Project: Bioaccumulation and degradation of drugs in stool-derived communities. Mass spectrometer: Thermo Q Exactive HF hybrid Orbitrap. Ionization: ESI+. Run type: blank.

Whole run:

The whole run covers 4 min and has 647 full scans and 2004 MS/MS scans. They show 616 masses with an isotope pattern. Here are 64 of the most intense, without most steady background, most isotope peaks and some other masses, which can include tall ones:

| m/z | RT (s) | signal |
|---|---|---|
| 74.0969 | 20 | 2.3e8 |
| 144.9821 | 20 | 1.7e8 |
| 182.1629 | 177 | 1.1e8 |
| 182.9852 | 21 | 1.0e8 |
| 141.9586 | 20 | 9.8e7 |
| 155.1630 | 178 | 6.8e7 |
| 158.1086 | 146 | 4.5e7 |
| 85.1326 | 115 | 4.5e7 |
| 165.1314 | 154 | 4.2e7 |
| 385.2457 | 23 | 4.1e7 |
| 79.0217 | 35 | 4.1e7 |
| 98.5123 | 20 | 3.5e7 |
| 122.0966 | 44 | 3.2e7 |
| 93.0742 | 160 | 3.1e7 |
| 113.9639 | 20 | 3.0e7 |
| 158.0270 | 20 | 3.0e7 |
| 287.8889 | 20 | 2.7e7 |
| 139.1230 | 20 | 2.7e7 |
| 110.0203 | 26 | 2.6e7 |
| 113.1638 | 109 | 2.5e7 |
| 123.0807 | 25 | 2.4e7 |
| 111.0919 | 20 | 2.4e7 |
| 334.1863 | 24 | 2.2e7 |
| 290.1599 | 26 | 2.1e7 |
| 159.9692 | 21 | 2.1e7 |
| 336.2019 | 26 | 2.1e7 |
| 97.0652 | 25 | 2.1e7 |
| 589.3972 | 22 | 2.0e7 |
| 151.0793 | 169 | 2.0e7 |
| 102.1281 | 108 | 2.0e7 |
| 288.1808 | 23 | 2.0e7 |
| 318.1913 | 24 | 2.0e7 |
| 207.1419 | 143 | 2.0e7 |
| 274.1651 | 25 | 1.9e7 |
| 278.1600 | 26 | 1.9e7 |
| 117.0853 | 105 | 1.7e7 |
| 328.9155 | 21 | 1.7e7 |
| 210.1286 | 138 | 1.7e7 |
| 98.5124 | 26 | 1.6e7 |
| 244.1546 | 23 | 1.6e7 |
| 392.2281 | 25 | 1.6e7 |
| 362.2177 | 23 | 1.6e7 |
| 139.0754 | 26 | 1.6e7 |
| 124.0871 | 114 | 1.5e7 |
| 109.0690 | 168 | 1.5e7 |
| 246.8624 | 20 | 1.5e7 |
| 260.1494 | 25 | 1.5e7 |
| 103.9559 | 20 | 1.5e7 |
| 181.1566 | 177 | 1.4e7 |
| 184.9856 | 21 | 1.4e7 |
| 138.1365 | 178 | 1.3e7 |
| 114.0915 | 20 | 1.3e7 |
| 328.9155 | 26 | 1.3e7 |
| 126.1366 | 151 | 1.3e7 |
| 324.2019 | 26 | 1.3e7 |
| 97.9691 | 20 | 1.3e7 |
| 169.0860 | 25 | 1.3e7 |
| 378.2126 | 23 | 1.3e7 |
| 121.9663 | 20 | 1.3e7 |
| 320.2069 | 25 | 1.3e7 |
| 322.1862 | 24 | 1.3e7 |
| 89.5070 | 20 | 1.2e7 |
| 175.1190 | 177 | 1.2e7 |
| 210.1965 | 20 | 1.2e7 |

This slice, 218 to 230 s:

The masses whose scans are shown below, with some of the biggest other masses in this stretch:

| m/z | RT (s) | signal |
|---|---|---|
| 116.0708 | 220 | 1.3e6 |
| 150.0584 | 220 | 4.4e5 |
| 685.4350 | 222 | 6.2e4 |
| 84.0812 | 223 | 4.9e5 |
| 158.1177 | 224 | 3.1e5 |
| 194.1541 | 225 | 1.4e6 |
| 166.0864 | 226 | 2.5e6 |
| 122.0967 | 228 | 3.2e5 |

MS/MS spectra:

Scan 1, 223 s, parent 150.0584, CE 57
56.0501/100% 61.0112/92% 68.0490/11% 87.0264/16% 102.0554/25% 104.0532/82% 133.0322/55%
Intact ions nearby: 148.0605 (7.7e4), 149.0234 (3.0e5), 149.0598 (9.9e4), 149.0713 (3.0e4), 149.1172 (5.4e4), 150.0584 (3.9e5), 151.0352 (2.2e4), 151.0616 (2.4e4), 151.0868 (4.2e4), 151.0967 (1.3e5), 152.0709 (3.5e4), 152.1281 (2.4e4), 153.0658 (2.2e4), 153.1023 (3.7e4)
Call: Neutral formula C5H11NO2S ([M+H]+); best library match Methionine, SMILES CSCCC(N)C(=O)O. Belongs to Carboxylic acids and derivatives.
Peaks: 133.0322: C5H9O2S+ (NH3 lost); 104.0532: C4H10NS+ (CH2O2 lost); 102.0554: C4H8NO2+ (CH4S lost); 87.0264: C4H7S+ (CH5NO2 lost); 61.0112: C2H5S+ (C3H7NO2 lost); 56.0501: C3H6N+ (C2H6O2S lost)

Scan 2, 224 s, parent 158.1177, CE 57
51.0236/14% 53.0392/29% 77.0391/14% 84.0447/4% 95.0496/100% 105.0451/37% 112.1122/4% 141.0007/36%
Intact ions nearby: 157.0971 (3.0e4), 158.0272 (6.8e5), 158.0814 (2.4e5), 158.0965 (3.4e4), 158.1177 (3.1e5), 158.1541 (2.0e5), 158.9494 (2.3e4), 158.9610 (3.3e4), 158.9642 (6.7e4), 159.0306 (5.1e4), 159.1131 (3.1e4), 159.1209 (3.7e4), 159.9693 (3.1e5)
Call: Composition C8H16NO2+; not identified further.
Peaks: 112.1122: C7H14N+ (CH2O2 lost); 95.0496: C6H7O+; 84.0447: C4H6NO+ (C4H10O lost); 77.0391: C6H5+; 53.0392: C4H5+; 51.0236: C4H3+

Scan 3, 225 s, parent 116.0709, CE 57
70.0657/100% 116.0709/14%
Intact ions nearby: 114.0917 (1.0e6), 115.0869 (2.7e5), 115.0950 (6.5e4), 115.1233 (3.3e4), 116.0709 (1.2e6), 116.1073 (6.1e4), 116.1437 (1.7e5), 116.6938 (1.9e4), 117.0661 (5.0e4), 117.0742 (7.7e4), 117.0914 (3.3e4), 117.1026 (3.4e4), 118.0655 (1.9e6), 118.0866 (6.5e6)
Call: Composition C5H10NO2+; not identified further. Likely class: Carboxylic acids and derivatives.
Peaks: 116.0709: precursor; 70.0657: C4H8N+ (CH2O2 lost)
Candidates for C5H9NO2 [M+H]+, with the chance of each: Proline, O=C(O)C1CCCN1: 36%; other: 64%

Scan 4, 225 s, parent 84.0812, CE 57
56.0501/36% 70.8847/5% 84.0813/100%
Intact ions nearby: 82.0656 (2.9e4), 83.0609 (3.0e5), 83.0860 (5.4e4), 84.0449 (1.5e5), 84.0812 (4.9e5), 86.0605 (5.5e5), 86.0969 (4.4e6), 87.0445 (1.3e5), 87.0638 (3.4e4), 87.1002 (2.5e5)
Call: Composition C5H10N+; not identified further.
Peaks: 84.0813: precursor; 56.0501: C3H6N+ (C2H4 lost)
Candidates for C5H9N [M+H]+, with the chance of each: Pentanenitrile, CCCCC#N: 13%; 2-Methylbutyronitrile, CCC(C)C#N: 6%; other: 81%

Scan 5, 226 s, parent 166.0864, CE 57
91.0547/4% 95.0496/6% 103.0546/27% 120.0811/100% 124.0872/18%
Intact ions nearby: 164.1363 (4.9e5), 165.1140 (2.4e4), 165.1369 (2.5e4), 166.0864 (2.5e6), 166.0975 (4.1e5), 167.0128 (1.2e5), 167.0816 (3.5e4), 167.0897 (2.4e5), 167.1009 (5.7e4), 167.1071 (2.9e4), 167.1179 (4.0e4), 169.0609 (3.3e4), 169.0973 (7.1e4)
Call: C9H11NO2, seen as [M+H]+. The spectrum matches Phenylalanine, NC(Cc1ccccc1)C(=O)O (MSI level 2).
Peaks: 120.0811: C8H10N+ (CH2O2 lost); 103.0546: C8H7+ (CH5NO2 lost); 95.0496: C6H7O+ (C3H5NO lost); 91.0547: C7H7+ (C2H5NO2 lost)

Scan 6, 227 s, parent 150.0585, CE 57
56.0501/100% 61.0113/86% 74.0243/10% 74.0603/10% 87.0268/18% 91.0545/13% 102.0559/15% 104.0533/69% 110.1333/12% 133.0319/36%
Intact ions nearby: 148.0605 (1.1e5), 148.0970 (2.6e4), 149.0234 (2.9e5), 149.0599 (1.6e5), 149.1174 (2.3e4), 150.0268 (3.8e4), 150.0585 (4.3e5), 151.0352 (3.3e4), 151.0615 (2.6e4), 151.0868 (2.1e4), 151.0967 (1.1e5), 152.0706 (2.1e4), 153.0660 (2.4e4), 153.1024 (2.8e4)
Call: [M+H]+, C5H11NO2S, CSCCC(N)C(=O)O, Methionine [level 2]. Class: Carboxylic acids and derivatives.
Peaks: 133.0319: C5H9O2S+ (NH3 lost); 104.0533: C4H10NS+ (CH2O2 lost); 102.0559: C4H8NO2+ (CH4S lost); 87.0268: C4H7S+ (CH5NO2 lost); 74.0603: C3H8NO+ (C2H4OS lost); 74.0243: C2H4NO2+ (C3H8S lost); 61.0113: C2H5S+ (C3H7NO2 lost); 56.0501: C3H6N+ (C2H6O2S lost)

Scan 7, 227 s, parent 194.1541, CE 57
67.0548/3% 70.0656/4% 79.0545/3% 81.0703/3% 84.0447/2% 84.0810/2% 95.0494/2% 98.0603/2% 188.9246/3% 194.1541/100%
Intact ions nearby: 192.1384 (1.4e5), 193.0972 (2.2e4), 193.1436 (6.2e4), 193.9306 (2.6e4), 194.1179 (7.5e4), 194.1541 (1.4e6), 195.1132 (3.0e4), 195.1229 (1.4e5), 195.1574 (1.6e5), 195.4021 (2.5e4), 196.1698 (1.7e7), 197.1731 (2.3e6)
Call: Likely formula C12H19NO ([M+H]+, ion C12H20NO+).
Peaks: 194.1541: precursor; 98.0603: C5H8NO+ (C7H12 lost); 95.0494: C6H7O+ (C6H13N lost); 84.0810: C5H10N+; 84.0447: C4H6NO+; 81.0703: C6H9+; 79.0545: C6H7+; 70.0656: C4H8N+; 67.0548: C5H7+
Candidates for C12H19NO [M+H]+, with the chance of each: 1-azatricyclo[7.3.1.05,13]tridecan-2-one, O=C1CCC2CCCC3CCCN1C32: 15%; 4-methyl-9-azatricyclo[7.3.0.03,5]dodecan-8-one, CC1C2CCC(=O)N3CCCC3CC12: 6%; C=CCC1CCCC(=O)N2CCCC12: 5%; other: 74%

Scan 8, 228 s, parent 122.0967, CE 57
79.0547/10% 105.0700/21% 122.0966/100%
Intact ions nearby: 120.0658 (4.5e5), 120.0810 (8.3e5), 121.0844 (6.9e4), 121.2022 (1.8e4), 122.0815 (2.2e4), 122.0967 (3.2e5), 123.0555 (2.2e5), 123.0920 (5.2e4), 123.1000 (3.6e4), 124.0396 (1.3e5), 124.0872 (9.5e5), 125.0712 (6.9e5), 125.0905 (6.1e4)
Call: Composition C8H12N+; not identified further.
Peaks: 122.0966: precursor; 105.0700: C8H9+ (NH3 lost); 79.0547: C6H7+ (C2H5N lost)

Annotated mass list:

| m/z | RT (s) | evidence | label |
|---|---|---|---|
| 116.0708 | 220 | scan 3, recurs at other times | C5H10NO2+ (perhaps background, or a peak's tail) |
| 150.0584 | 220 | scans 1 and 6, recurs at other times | putatively Methionine, C5H11NO2S [M+H]+ (perhaps background, or a peak's tail) |
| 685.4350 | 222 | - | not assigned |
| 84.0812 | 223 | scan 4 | C5H10N+ |
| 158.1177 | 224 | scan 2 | C8H16NO2+ |
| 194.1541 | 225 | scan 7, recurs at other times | probably C12H19NO [M+H]+ (perhaps background, or a peak's tail) |
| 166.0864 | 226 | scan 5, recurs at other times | putatively Phenylalanine, C9H11NO2 [M+H]+ (perhaps background, or a peak's tail) |
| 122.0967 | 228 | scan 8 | C8H12N+ |